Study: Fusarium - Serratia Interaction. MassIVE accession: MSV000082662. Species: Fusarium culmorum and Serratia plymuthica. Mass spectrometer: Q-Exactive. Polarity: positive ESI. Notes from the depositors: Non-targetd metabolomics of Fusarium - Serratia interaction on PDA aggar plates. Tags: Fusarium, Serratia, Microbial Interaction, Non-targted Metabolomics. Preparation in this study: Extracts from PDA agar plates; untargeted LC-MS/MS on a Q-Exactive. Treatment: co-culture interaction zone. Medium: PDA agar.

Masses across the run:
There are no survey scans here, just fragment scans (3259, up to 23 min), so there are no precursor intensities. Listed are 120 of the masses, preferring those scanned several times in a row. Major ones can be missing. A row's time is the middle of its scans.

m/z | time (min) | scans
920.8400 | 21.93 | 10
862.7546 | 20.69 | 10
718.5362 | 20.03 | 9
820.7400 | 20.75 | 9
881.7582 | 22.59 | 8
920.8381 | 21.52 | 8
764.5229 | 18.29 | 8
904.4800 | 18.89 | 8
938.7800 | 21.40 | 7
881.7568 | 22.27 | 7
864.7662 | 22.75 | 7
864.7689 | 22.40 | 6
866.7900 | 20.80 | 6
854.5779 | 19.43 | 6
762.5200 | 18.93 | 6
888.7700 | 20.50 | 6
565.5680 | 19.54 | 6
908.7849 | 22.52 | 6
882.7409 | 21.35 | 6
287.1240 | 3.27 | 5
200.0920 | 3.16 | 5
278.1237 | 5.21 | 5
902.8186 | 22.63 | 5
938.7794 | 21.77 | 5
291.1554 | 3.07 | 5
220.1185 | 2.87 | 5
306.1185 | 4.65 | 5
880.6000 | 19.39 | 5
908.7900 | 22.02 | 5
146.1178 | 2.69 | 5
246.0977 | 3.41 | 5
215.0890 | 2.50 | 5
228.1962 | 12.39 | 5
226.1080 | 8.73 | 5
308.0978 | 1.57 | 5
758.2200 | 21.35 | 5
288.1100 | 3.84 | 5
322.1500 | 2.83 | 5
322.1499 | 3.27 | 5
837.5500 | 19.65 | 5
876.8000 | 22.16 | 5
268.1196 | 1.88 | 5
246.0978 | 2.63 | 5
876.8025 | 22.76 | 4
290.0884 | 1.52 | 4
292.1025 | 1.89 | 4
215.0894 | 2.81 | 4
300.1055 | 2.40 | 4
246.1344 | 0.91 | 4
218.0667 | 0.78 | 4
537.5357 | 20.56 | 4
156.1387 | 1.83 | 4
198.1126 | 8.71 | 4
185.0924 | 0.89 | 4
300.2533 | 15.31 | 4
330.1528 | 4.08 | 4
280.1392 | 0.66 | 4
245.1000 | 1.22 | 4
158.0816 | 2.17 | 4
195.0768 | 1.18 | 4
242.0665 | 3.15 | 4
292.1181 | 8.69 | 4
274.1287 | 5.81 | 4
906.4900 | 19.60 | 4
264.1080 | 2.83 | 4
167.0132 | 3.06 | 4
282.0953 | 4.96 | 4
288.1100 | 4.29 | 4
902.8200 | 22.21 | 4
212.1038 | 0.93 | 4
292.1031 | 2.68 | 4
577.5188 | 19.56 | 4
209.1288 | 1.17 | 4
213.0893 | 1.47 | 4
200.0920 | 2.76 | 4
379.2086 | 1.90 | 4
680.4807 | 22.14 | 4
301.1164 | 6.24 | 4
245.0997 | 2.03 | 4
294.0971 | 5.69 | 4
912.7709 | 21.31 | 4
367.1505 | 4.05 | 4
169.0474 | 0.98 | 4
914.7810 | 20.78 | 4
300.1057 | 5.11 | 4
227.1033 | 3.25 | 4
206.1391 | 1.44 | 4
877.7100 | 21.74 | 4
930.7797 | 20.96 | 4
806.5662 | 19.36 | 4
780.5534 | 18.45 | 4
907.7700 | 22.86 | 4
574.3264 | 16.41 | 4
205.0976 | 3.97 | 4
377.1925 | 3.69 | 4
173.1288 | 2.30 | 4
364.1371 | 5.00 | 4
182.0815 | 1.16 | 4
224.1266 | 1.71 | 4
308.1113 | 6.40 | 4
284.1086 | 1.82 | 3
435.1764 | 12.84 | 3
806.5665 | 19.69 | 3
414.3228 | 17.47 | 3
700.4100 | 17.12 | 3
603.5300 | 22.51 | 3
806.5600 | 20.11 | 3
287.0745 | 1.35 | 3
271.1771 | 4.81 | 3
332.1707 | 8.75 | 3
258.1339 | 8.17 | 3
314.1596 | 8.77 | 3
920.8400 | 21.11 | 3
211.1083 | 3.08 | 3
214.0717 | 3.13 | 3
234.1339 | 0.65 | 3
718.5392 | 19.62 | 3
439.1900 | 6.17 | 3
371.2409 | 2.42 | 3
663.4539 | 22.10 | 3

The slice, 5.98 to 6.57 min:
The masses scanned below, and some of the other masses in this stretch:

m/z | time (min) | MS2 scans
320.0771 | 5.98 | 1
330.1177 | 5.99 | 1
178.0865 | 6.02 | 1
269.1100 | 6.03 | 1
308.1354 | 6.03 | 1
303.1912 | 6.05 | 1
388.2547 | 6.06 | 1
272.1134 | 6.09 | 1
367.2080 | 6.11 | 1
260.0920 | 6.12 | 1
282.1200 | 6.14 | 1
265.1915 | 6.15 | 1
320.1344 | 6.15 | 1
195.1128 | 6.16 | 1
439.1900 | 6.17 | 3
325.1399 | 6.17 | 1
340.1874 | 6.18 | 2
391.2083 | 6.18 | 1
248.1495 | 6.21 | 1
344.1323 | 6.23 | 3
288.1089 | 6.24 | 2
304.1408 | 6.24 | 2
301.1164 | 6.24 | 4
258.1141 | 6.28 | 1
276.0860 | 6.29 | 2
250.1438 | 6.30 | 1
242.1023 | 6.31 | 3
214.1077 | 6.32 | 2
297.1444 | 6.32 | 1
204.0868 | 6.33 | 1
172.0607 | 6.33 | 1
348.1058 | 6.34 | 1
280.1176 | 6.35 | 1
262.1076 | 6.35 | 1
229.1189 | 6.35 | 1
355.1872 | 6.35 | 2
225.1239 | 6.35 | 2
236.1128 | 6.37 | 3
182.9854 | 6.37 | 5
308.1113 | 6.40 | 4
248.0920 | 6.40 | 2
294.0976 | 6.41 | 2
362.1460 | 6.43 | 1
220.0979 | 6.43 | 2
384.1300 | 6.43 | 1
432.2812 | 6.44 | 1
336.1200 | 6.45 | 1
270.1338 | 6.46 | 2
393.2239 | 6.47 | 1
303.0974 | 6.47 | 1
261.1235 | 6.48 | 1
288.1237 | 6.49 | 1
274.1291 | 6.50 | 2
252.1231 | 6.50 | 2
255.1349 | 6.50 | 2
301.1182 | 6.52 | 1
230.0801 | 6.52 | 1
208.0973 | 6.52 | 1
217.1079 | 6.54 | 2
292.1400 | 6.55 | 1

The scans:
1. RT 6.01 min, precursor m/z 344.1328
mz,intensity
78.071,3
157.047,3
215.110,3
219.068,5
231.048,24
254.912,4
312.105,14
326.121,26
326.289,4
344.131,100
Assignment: Best ion formula, uncertain: C13H23NNaO8+.
Peak assignments: 344.131 C13H23NNaO8+ precursor; 326.121 C13H21NNaO7+ (H2O lost); 312.105 C12H19NNaO7+ (CH4O lost); 231.048 C7H12NaO7+; 157.047 C5H10NaO4+

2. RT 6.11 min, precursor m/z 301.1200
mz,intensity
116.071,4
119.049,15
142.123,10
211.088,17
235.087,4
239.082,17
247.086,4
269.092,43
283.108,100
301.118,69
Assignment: [M+H]+ of C16H16N2O4; best candidate, uncertain: 3,4,5-trihydroxy-1-(9H-pyrido[3,4-b]indol-1-yl)pentan-1-one, O=C(CC(O)C(O)CO)c1nccc2c1[nH]c1ccccc12.
Peak assignments: 301.118 C16H17N2O4+ precursor; 283.108 C16H15N2O3+ (H2O lost); 269.092 C15H13N2O3+ (CH4O lost); 239.082 C14H11N2O2+ (C2H6O2 lost); 235.087 C15H11N2O+; 211.088 C13H11N2O+ (C3H6O3 lost); 119.049 C8H7O+; 116.071 C5H10NO2+
Ranked candidates for C16H16N2O4 [M+H]+: 3,4,5-trihydroxy-1-(9H-pyrido[3,4-b]indol-1-yl)pentan-1-one, O=C(CC(O)C(O)CO)c1nccc2c1[nH]c1ccccc12, p=59%; 3,4,5-trihydroxy-2-(9H-pyrido[3,4-b]indol-1-yl)pentanal, O=CC(c1nccc2c1[nH]c1ccccc12)C(O)C(O)CO, p=3%; not listed, p=38%

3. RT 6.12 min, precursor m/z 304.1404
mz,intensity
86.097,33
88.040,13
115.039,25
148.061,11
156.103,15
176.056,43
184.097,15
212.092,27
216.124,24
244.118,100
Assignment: Best ion formula, uncertain: C13H22NO7+.
Peak assignments: 244.118 C11H18NO5+ (C2H4O2 lost); 216.124 C10H18NO4+ (C3H4O3 lost); 212.092 C10H14NO4+ (C3H8O3 lost); 184.097 C9H14NO3+; 176.056 C6H10NO5+; 156.103 C8H14NO2+; 148.061 C5H10NO4+; 115.039 C5H7O3+; 88.040 C3H6NO2+; 86.097 C5H12N+

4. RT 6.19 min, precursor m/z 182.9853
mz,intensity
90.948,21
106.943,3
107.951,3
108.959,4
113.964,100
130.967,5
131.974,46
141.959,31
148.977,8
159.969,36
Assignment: Likely inorganic or metal-containing ion.

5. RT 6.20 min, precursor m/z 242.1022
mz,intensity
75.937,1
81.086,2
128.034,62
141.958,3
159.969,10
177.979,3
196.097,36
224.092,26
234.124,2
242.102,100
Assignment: Ion formula C11H16NO5+; adduct and structure open.
Peak assignments: 242.102 C11H16NO5+ precursor; 224.092 C11H14NO4+ (H2O lost); 196.097 C10H14NO3+ (CH2O2 lost); 128.034 C5H6NO3+

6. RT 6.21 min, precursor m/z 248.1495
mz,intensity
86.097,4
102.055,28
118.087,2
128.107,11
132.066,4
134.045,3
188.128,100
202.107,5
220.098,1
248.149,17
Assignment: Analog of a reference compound (CC(C)CC(NC(C(=O)O)C(C)O)C(=O)O); mass difference +14.0157, +CH2. Ion C11H22NO5+, neutral C11H21NO5. The formula is firmer than the structure.
Peak assignments: 248.149 C11H22NO5+ precursor; 202.107 C9H16NO4+ (C2H6O lost); 188.128 C9H18NO3+ (C2H4O2 lost); 132.066 C5H10NO3+; 128.107 C7H14NO+; 102.055 C4H8NO2+; 86.097 C5H12N+

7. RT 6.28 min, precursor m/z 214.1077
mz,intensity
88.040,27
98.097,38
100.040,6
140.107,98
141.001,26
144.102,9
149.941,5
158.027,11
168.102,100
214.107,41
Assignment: Likely formula C10H15NO4 ([M+H]+, ion C10H16NO4+).
Peak assignments: 214.107 C10H16NO4+ precursor; 168.102 C9H14NO2+ (CH2O2 lost); 144.102 C7H14NO2+ (C3H2O2 lost); 140.107 C8H14NO+ (C2H2O3 lost); 100.040 C4H6NO2+; 98.097 C6H12N+; 88.040 C3H6NO2+
Ranked candidates for C10H15NO4 [M+H]+: 2-(2,4-dioxopyrrolidin-1-yl)-4-methylpentanoic acid, CC(C)CC(C(=O)O)N1CC(=O)CC1=O, p=34%; 2-(2,5-dihydroxypyrrol-1-yl)-4-methylpentanoic acid, CC(C)CC(C(=O)O)n1c(O)ccc1O, p=6%; not listed, p=60%

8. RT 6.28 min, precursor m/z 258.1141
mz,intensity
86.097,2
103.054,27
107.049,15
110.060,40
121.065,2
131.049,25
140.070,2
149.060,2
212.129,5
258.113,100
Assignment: Ion formula C15H16NO3+; adduct and structure open.
Peak assignments: 258.113 C15H16NO3+ precursor; 149.060 C9H9O2+; 140.070 C7H10NO2+; 131.049 C9H7O+; 121.065 C8H9O+; 110.060 C6H8NO+; 107.049 C7H7O+; 103.054 C8H7+

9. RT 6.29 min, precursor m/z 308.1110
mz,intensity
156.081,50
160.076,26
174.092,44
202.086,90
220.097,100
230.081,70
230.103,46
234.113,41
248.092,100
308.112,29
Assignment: Ion formula C15H18NO6+; adduct and structure open.
Peak assignments: 308.112 C15H18NO6+ precursor; 248.092 C13H14NO4+ (C2H4O2 lost); 234.113 C13H16NO3+ (C2H2O3 lost); 230.081 C13H12NO3+ (C2H6O3 lost); 220.097 C12H14NO3+ (C3H4O3 lost); 202.086 C12H12NO2+; 174.092 C11H12NO+; 160.076 C10H10NO+; 156.081 C11H10N+

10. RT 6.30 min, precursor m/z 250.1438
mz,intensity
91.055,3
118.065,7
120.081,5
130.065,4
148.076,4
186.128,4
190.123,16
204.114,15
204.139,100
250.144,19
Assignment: Ion formula C14H20NO3+; adduct and structure open.
Peak assignments: 250.144 C14H20NO3+ precursor; 204.139 C13H18NO+ (CH2O2 lost); 204.114 C13H16O2+•; 190.123 C12H16NO+ (C2H4O2 lost); 186.128 C13H16N+ (CH2O2 + H2O lost); 148.076 C9H10NO+; 130.065 C9H8N+; 120.081 C8H10N+; 118.065 C8H8N+

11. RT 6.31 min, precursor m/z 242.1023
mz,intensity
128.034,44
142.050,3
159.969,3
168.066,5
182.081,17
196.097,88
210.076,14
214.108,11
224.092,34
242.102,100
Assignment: Ion formula C11H16NO5+; adduct and structure open. Class: Carboxylic acids and derivatives.
Peak assignments: 242.102 C11H16NO5+ precursor; 224.092 C11H14NO4+ (H2O lost); 214.108 C10H16NO4+ (CO lost); 210.076 C10H12NO4+ (CH4O lost); 196.097 C10H14NO3+ (CH2O2 lost); 182.081 C9H12NO3+ (C2H4O2 lost); 168.066 C8H10NO3+ (C3H6O2 lost); 128.034 C5H6NO3+

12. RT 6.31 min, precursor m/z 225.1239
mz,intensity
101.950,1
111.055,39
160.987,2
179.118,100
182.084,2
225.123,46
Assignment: Likely formula C11H16N2O3 ([M+H]+, ion C11H17N2O3+).
Peak assignments: 225.123 C11H17N2O3+ precursor; 179.118 C10H15N2O+ (CH2O2 lost); 111.055 C5H7N2O+

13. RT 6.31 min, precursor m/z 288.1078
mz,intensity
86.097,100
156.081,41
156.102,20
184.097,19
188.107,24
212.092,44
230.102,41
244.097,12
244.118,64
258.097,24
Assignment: Ion formula C12H18NO7+; adduct and structure open. Class: Carboxylic acids and derivatives.
Peak assignments: 258.097 C11H16NO6+ (CH2O lost); 244.118 C11H18NO5+ (CO2 lost); 230.102 C10H16NO5+ (C2H2O2 lost); 212.092 C10H14NO4+ (C2H4O3 lost); 184.097 C9H14NO3+; 156.102 C8H14NO2+; 156.081 C11H10N+; 86.097 C5H12N+

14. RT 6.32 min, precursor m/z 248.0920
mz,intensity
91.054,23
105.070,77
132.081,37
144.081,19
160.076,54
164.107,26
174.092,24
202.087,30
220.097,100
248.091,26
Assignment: Ion formula C13H14NO4+; adduct and structure open.
Peak assignments: 248.091 C13H14NO4+ precursor; 220.097 C12H14NO3+ (CO lost); 202.087 C12H12NO2+ (CH2O2 lost); 174.092 C11H12NO+ (C2H2O3 lost); 164.107 C10H14NO+ (C3O3 lost); 160.076 C10H10NO+ (C3H4O3 lost); 144.081 C10H10N+; 132.081 C9H10N+; 105.070 C8H9+; 91.054 C7H7+

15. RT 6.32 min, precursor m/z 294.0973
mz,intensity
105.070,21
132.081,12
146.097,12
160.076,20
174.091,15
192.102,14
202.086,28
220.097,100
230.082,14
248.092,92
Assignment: Ion formula C14H16NO6+; adduct and structure open. Class: Carboxylic acids and derivatives.
Peak assignments: 248.092 C13H14NO4+ (CH2O2 lost); 230.082 C13H12NO3+ (CH2O2 + H2O lost); 220.097 C12H14NO3+ (C2H2O3 lost); 202.086 C12H12NO2+ (C2H4O4 lost); 192.102 C11H14NO2+; 174.091 C11H12NO+; 160.076 C10H10NO+; 146.097 C10H12N+; 132.081 C9H10N+; 105.070 C8H9+

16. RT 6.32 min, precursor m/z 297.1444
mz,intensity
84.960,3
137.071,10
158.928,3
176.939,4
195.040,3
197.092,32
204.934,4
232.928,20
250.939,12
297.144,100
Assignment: Best ion formula, uncertain: C14H21N2O5+.
Peak assignments: 297.144 C14H21N2O5+ precursor; 197.092 C9H13N2O3+; 195.040 C8H7N2O4+; 137.071 C7H9N2O+

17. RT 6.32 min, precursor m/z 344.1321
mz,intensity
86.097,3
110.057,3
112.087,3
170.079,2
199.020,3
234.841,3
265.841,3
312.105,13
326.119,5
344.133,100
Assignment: Best ion formula, uncertain: C13H23NNaO8+.
Peak assignments: 344.133 C13H23NNaO8+ precursor; 326.119 C13H21NNaO7+ (H2O lost); 312.105 C12H19NNaO7+ (CH4O lost); 199.020 C6H8NaO6+; 170.079 C6H13NNaO3+; 86.097 C5H12N+

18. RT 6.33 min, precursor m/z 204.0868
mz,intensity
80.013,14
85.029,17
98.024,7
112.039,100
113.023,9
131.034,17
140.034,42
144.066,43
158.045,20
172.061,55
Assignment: Ion formula C8H14NO5+; adduct and structure open.
Peak assignments: 172.061 C7H10NO4+ (CH4O lost); 158.045 C6H8NO4+ (C2H6O lost); 144.066 C6H10NO3+ (C2H4O2 lost); 140.034 C6H6NO3+; 131.034 C5H7O4+ (C3H7NO lost); 113.023 C5H5O3+ (C3H9NO2 lost); 112.039 C5H6NO2+ (C3H8O3 lost); 98.024 C4H4NO2+; 85.029 C4H5O2+; 80.013 C4H2NO+

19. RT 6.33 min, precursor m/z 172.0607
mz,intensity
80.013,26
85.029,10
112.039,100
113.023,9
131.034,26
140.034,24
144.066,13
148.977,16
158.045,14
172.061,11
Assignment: Ion formula C7H10NO4+; adduct and structure open.
Peak assignments: 172.061 C7H10NO4+ precursor; 158.045 C6H8NO4+ (CH2 lost); 144.066 C6H10NO3+ (CO lost); 140.034 C6H6NO3+ (CH4O lost); 131.034 C5H7O4+ (C2H3N lost); 113.023 C5H5O3+ (C2H5NO lost); 112.039 C5H6NO2+ (C2H4O2 lost); 85.029 C4H5O2+ (C3H5NO2 lost); 80.013 C4H2NO+ (C3H8O3 lost)

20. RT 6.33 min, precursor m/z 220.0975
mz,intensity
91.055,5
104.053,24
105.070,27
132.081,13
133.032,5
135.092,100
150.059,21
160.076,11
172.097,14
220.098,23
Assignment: Best ion formula, uncertain: C12H14NO3+. This spectrum alone may not be enough to confirm it. Some main peaks are unassigned, so the spectrum may be mixed.

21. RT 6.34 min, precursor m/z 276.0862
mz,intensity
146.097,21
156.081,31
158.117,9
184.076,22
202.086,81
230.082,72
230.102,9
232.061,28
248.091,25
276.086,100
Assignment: Likely formula C14H13NO5 ([M+H]+, ion C14H14NO5+).
Peak assignments: 276.086 C14H14NO5+ precursor; 248.091 C13H14NO4+ (CO lost); 232.061 C12H10NO4+ (C2H4O lost); 230.082 C13H12NO3+ (CH2O2 lost); 202.086 C12H12NO2+ (C2H2O3 lost); 184.076 C12H10NO+ (C2H4O4 lost); 156.081 C11H10N+; 146.097 C10H12N+
Ranked candidates: O=C(O)Cc1ccc(N2C(=O)C3CCC(O3)C2=O)cc1 as [M+H]+, p=8%; O=C(O)C1CC(=O)N(C(Cc2ccc(O)cc2)C(=O)O)C1 as [M+H-H2O]+, p=4%; not listed, p=88%

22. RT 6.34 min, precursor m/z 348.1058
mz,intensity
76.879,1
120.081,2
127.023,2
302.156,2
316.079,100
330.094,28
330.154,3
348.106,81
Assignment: Ion formula C15H19NNaO7+; adduct and structure open. This ion alone may not settle the call.
Peak assignments: 348.106 C15H19NNaO7+ precursor; 330.094 C15H17NNaO6+ (H2O lost); 316.079 C14H15NNaO6+ (CH4O lost)

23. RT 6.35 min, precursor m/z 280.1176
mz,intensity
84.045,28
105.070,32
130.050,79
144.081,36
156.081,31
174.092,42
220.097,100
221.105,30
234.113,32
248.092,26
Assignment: Likely formula C14H17NO5 ([M+H]+, ion C14H18NO5+).
Peak assignments: 248.092 C13H14NO4+ (CH4O lost); 234.113 C13H16NO3+ (CH2O2 lost); 221.105 C12H15NO3+•; 220.097 C12H14NO3+ (C2H4O2 lost); 174.092 C11H12NO+; 156.081 C11H10N+; 144.081 C10H10N+; 130.050 C5H8NO3+; 105.070 C8H9+; 84.045 C4H6NO+

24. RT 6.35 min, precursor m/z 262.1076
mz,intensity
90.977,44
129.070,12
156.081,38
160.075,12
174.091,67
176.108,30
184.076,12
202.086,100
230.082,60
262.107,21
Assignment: Comes out with scan 23, and the two masses fit one molecule, C14H17NO5, as [M+H]+ there and [M+H-H2O]+ here. So this ion is probably C14H16NO4+.
Peak assignments: 262.107 C14H16NO4+ precursor; 230.082 C13H12NO3+ (CH4O lost); 202.086 C12H12NO2+ (C2H4O2 lost); 184.076 C12H10NO+ (C2H6O3 lost); 176.108 C11H14NO+ (C3H2O3 lost); 174.091 C11H12NO+ (C3H4O3 lost); 160.075 C10H10NO+; 156.081 C11H10N+; 129.070 C10H9+

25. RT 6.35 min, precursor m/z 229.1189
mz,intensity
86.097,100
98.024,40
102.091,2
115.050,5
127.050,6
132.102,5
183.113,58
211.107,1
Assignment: Likely formula C10H16N2O4 ([M+H]+, ion C10H17N2O4+). Class: Carboxylic acids and derivatives.
Peak assignments: 183.113 C9H15N2O2+ (CH2O2 lost); 132.102 C6H14NO2+ (C4H3NO2 lost); 127.050 C5H7N2O2+; 115.050 C4H7N2O2+; 98.024 C4H4NO2+; 86.097 C5H12N+
Ranked candidates for C10H16N2O4 [M+H]+: CC(C)CC(NC(=O)C=CC(N)=O)C(=O)O (in silico), p=16%; CCC(C)C(NC(=O)C=CC(N)=O)C(=O)O (in silico), p=5%; not listed, p=79%

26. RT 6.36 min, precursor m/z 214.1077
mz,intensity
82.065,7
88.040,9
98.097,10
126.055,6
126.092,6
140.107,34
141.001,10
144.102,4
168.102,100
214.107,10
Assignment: Likely formula C10H15NO4 ([M+H]+, ion C10H16NO4+).
Peak assignments: 214.107 C10H16NO4+ precursor; 168.102 C9H14NO2+ (CH2O2 lost); 140.107 C8H14NO+ (C2H2O3 lost); 126.092 C7H12NO+ (C3H4O3 lost); 126.055 C6H8NO2+ (C4H8O2 lost); 98.097 C6H12N+; 88.040 C3H6NO2+; 82.065 C5H8N+
Ranked candidates for C10H15NO4 [M+H]+: 2-(2,4-dioxopyrrolidin-1-yl)-4-methylpentanoic acid, CC(C)CC(C(=O)O)N1CC(=O)CC1=O, p=18%; 2-(2,5-dihydroxypyrrol-1-yl)-4-methylpentanoic acid, CC(C)CC(C(=O)O)n1c(O)ccc1O, p=6%; not listed, p=76%

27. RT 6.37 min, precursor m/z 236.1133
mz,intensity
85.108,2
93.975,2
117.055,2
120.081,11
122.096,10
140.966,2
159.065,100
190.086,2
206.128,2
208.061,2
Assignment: [M+NH4]+ of C9H14O6; probably triacetin, CC(=O)OCC(COC(C)=O)OC(C)=O or a near isomer.
Peak assignments: 159.065 C7H11O4+ (C2H7NO2 lost)
Ranked candidates for C9H14O6 [M+NH4]+: triacetin, CC(=O)OCC(COC(C)=O)OC(C)=O, p=44%; not listed, p=56%

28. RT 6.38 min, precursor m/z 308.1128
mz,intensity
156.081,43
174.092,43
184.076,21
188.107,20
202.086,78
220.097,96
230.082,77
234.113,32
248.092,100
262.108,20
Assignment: Ion formula C15H18NO6+; adduct and structure open.
Peak assignments: 262.108 C14H16NO4+ (CH2O2 lost); 248.092 C13H14NO4+ (C2H4O2 lost); 234.113 C13H16NO3+ (C2H2O3 lost); 230.082 C13H12NO3+ (C2H6O3 lost); 220.097 C12H14NO3+ (C3H4O3 lost); 202.086 C12H12NO2+; 188.107 C12H14NO+; 184.076 C12H10NO+; 174.092 C11H12NO+; 156.081 C11H10N+

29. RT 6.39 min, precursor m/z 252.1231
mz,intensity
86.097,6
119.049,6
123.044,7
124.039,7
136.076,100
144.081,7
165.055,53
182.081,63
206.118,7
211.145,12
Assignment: Tyr-C4:0, C13H17NO4, [M+H]+, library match (level 2). SMILES C(c1ccc(O)cc1)C(NC(=O)CCC)C(=O)O.
Peak assignments: 206.118 C12H16NO2+ (CH2O2 lost); 182.081 C9H12NO3+ (C4H6O lost); 165.055 C9H9O3+ (C4H9NO lost); 136.076 C8H10NO+ tyrosine immonium; 123.044 C7H7O2+; 119.049 C8H7O+

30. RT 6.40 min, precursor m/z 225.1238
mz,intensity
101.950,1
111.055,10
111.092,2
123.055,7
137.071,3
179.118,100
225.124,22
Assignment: Likely formula C11H16N2O3 ([M+H]+, ion C11H17N2O3+). Class: Carboxylic acids and derivatives.
Peak assignments: 225.124 C11H17N2O3+ precursor; 179.118 C10H15N2O+ (CH2O2 lost); 123.055 C6H7N2O+; 111.055 C5H7N2O+

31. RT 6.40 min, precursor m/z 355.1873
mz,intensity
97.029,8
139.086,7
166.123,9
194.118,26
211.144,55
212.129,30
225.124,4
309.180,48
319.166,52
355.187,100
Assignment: Likely formula C17H26N2O6 ([M+H]+, ion C17H27N2O6+).
Peak assignments: 355.187 C17H27N2O6+ precursor; 319.166 C17H23N2O4+ (2 H2O lost); 309.180 C16H25N2O4+ (CH2O2 lost); 225.124 C11H17N2O3+; 212.129 C11H18NO3+; 211.144 C11H19N2O2+; 194.118 C11H16NO2+; 166.123 C10H16NO+; 139.086 C7H11N2O+; 97.029 C5H5O2+
Ranked candidates for C17H26N2O6 [M+H]+: CC(C)CC1C(=O)N2CCCC2C2(O)OC(C(=O)O)(C(C)C)C(=O)N12, p=27%; not listed, p=73%

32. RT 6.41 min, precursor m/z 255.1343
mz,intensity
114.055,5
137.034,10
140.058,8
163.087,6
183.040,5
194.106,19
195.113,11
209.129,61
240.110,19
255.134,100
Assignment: Best ion formula, uncertain: C12H19N2O4+.
Peak assignments: 255.134 C12H19N2O4+ precursor; 240.110 C11H16N2O4+•; 209.129 C11H17N2O2+ (CH2O2 lost); 195.113 C10H15N2O2+ (C2H4O2 lost); 194.106 C10H14N2O2+•; 183.040 C7H7N2O4+ (C5H12 lost); 163.087 C9H11N2O+ (C3H8O3 lost); 140.058 C6H8N2O2+•; 137.034 C6H5N2O2+; 114.055 C5H8NO2+

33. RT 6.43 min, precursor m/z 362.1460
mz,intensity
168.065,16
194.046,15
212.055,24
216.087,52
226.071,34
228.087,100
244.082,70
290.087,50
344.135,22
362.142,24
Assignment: Likely formula C15H23NO9 ([M+H]+, ion C15H24NO9+).
Peak assignments: 362.142 C15H24NO9+ precursor; 344.135 C15H22NO8+ (H2O lost); 290.087 C11H16NO8+ (C4H8O lost); 244.082 C10H14NO6+; 228.087 C10H14NO5+; 226.071 C10H12NO5+; 216.087 C9H14NO5+; 212.055 C9H10NO5+; 194.046 C9H8NO4+; 168.065 C8H10NO3+

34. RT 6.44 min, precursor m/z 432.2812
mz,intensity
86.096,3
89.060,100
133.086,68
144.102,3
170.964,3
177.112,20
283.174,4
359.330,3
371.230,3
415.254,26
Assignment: [M+NH4]+ of C18H38O10, probably Nonaethylene glycol, OCCOCCOCCOCCOCCOCCOCCOCCOCCO.
Peak assignments: 415.254 C18H39O10+ (NH3 lost); 177.112 C8H17O4+; 133.086 C6H13O3+; 89.060 C4H9O2+
Ranked candidates for C18H38O10 [M+NH4]+: Nonaethylene glycol, OCCOCCOCCOCCOCCOCCOCCOCCOCCO, p=87%; not listed, p=13%

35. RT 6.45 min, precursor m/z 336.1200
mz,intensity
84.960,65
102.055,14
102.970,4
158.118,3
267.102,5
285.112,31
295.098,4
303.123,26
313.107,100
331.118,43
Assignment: Probably not a sample metabolite as such: calcium adduct ion, CaC11H24N2O7+.

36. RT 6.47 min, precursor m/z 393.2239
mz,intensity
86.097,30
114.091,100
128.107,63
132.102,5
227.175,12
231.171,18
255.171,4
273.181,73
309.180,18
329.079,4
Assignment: Likely formula C17H32N2O8 ([M+H]+, ion C17H33N2O8+).
Peak assignments: 309.180 C16H25N2O4+; 273.181 C13H25N2O4+; 255.171 C13H23N2O3+; 231.171 C11H23N2O3+; 227.175 C12H23N2O2+; 132.102 C6H14NO2+; 128.107 C7H14NO+; 114.091 C6H12NO+; 86.097 C5H12N+

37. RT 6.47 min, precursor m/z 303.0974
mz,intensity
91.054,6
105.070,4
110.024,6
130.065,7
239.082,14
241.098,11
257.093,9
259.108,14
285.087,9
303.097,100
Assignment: Likely formula C15H14N2O5 ([M+H]+, ion C15H15N2O5+).
Peak assignments: 303.097 C15H15N2O5+ precursor; 285.087 C15H13N2O4+ (H2O lost); 259.108 C14H15N2O3+ (CO2 lost); 257.093 C14H13N2O3+ (CH2O2 lost); 241.098 C14H13N2O2+ (CH2O3 lost); 239.082 C14H11N2O2+ (CH2O2 + H2O lost); 130.065 C9H8N+; 110.024 C5H4NO2+; 105.070 C8H9+; 91.054 C7H7+

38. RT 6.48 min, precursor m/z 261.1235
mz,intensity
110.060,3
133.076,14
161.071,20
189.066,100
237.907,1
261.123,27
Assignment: Ion formula C14H17N2O3+; adduct and structure open.
Peak assignments: 261.123 C14H17N2O3+ precursor; 189.066 C10H9N2O2+ (C4H8O lost); 161.071 C9H9N2O+; 133.076 C8H9N2+

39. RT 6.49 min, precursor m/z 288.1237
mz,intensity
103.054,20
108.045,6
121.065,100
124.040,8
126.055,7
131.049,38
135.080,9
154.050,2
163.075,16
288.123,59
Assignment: Best ion formula, uncertain: C16H18NO4+.
Peak assignments: 288.123 C16H18NO4+ precursor; 163.075 C10H11O2+; 135.080 C9H11O+; 131.049 C9H7O+; 126.055 C6H8NO2+; 124.040 C6H6NO2+; 121.065 C8H9O+; 108.045 C6H6NO+; 103.054 C8H7+

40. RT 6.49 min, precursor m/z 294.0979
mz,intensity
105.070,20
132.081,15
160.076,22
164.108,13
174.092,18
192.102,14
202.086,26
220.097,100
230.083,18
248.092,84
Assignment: Ion formula C14H16NO6+; adduct and structure open. Class: Carboxylic acids and derivatives.
Peak assignments: 248.092 C13H14NO4+ (CH2O2 lost); 230.083 C13H12NO3+ (CH2O2 + H2O lost); 220.097 C12H14NO3+ (C2H2O3 lost); 202.086 C12H12NO2+ (C2H4O4 lost); 192.102 C11H14NO2+; 174.092 C11H12NO+; 164.108 C10H14NO+; 160.076 C10H10NO+; 132.081 C9H10N+; 105.070 C8H9+

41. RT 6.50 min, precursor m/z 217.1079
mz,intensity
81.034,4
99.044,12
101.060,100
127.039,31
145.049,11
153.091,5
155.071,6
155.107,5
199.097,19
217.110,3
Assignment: Best ion formula, uncertain: C10H17O5+.
Peak assignments: 217.110 C10H17O5+ precursor; 199.097 C10H15O4+ (H2O lost); 155.107 C9H15O2+ (CH2O3 lost); 155.071 C8H11O3+ (C2H6O2 lost); 153.091 C9H13O2+ (CH2O2 + H2O lost); 145.049 C6H9O4+ (C4H8O lost); 127.039 C6H7O3+ (C4H10O2 lost); 101.060 C5H9O2+; 99.044 C5H7O2+; 81.034 C5H5O+

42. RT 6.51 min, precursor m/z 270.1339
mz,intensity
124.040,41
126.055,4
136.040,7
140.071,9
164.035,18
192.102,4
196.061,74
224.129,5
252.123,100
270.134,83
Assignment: Likely formula C13H19NO5 ([M+H]+, ion C13H20NO5+).
Peak assignments: 270.134 C13H20NO5+ precursor; 252.123 C13H18NO4+ (H2O lost); 224.129 C12H18NO3+ (CH2O2 lost); 196.061 C9H10NO4+ (C4H10O lost); 192.102 C11H14NO2+ (C2H6O3 lost); 140.071 C7H10NO2+; 136.040 C7H6NO2+; 126.055 C6H8NO2+; 124.040 C6H6NO2+
Ranked candidates for C13H19NO5 [M+H]+: COC(O)(CC(C)C)C1Oc2cc(C)[nH]c(=O)c2O1, p=13%; not listed, p=87%

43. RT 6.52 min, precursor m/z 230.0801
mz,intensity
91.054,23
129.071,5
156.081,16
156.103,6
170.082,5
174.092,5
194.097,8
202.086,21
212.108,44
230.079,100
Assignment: Losses from the precursor: CO to 202.086, C2H2O3 to 156.081. Fragments with one fitting formula: 156.081 C11H10N+, 129.071 C10H9+, 91.054 C7H7+. Possible markers: 91.054 (benzyl or tropylium).

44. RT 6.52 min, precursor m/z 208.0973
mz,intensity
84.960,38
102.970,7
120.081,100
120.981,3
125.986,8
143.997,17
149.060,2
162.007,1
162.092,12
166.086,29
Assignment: [M+H]+ of C11H13NO3: N-acetylphenylalanine, CC(=O)NC(Cc1ccccc1)C(=O)O.
Peak assignments: 166.086 C9H12NO2+ (C2H2O lost); 162.092 C10H12NO+ (CH2O2 lost); 120.081 C8H10N+ phenylalanine immonium
Ranked candidates for C11H13NO3 [M+H]+: N-acetylphenylalanine, CC(=O)NC(Cc1ccccc1)C(=O)O, p=93%; not listed, p=7%

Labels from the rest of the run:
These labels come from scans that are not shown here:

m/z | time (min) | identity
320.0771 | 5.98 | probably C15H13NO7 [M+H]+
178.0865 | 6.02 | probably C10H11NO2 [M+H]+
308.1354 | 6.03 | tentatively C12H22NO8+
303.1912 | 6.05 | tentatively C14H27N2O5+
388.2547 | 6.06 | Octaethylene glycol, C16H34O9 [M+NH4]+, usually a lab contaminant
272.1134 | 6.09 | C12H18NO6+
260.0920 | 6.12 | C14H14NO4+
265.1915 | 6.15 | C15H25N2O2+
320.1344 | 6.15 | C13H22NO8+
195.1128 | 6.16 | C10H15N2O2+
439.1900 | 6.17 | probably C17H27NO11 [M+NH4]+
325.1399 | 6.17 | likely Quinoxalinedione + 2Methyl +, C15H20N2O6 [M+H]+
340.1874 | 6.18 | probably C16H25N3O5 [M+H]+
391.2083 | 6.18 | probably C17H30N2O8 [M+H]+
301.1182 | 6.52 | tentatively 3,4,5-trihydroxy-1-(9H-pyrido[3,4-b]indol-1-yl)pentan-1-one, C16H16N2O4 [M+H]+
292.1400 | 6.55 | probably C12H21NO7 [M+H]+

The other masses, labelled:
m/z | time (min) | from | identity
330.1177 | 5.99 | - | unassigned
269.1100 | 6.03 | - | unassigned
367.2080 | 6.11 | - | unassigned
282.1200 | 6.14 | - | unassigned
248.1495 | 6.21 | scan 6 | C11H22NO5+
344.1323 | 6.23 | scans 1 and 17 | tentatively C13H23NNaO8+
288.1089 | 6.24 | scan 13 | C12H18NO7+
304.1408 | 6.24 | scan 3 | tentatively C13H22NO7+
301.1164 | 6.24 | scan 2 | tentatively 3,4,5-trihydroxy-1-(9H-pyrido[3,4-b]indol-1-yl)pentan-1-one, C16H16N2O4 [M+H]+
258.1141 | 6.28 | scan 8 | C15H16NO3+
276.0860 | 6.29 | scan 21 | probably C14H13NO5 [M+H]+
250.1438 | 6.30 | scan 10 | C14H20NO3+
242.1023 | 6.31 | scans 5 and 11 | C11H16NO5+
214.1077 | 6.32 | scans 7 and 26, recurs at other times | probably C10H15NO4 [M+H]+ (perhaps background, or a peak's tail)
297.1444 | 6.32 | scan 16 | tentatively C14H21N2O5+
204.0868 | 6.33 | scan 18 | C8H14NO5+
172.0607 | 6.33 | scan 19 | C7H10NO4+
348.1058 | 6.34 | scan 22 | probably C15H19NNaO7+
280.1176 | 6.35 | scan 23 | probably C14H17NO5 [M+H]+
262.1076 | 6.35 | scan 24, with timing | probably [M+H-H2O]+ of the molecule that gives 280.1176 (C14H17NO5)
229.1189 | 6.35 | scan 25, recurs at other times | probably C10H16N2O4 [M+H]+ (perhaps background, or a peak's tail)
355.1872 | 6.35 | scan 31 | probably C17H26N2O6 [M+H]+
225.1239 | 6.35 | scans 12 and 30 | probably C11H16N2O3 [M+H]+
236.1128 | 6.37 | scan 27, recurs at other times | likely triacetin or an isomer, C9H14O6 [M+NH4]+ (perhaps background, or a peak's tail)
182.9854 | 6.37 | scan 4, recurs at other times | probably an inorganic or metal-containing ion (perhaps background, or a peak's tail)
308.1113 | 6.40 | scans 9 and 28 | C15H18NO6+
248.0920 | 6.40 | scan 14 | C13H14NO4+
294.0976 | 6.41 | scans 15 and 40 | C14H16NO6+
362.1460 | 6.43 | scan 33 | probably C15H23NO9 [M+H]+
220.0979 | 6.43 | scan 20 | tentatively C12H14NO3+ (the spectrum may be mixed)
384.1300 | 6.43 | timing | probably [M+Na]+ of the molecule that gives 362.1460 (C15H23NO9)
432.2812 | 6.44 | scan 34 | likely Nonaethylene glycol, C18H38O10 [M+NH4]+, usually a lab contaminant
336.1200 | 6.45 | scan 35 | probably a calcium adduct ion
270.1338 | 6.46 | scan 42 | probably C13H19NO5 [M+H]+
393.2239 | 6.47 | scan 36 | probably C17H32N2O8 [M+H]+
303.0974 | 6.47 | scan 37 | probably C15H14N2O5 [M+H]+
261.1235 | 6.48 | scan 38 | C14H17N2O3+
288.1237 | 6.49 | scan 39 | tentatively C16H18NO4+
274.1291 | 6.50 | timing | probably [M+H-H2O]+ of the molecule that gives 292.1400 (C12H21NO7)
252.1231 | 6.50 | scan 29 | putatively Tyr-C4:0, C13H17NO4 [M+H]+
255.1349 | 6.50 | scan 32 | tentatively C12H19N2O4+
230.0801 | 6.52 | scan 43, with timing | probably [M+Na]+ of the molecule that gives 208.0973 (N-acetylphenylalanine)
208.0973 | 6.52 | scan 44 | N-acetylphenylalanine, C11H13NO3 [M+H]+
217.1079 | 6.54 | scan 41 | tentatively C10H17O5+

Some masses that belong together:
- At 6.35 min, 2 masses probably come from one molecule, C14H17NO5: 280.1176 [M+H]+ and 262.1076 [M+H-H2O]+.
- At 6.43 min, 2 masses probably come from one molecule, C15H23NO9: 362.1460 [M+H]+ and 384.1300 [M+Na]+.
- At 6.52 min, 2 masses probably come from one molecule, N-acetylphenylalanine (C11H13NO3): 208.0973 [M+H]+ and 230.0801 [M+Na]+.
- At 6.55 min, 2 masses probably come from one molecule, C12H21NO7: 292.1400 [M+H]+ and 274.1291 [M+H-H2O]+.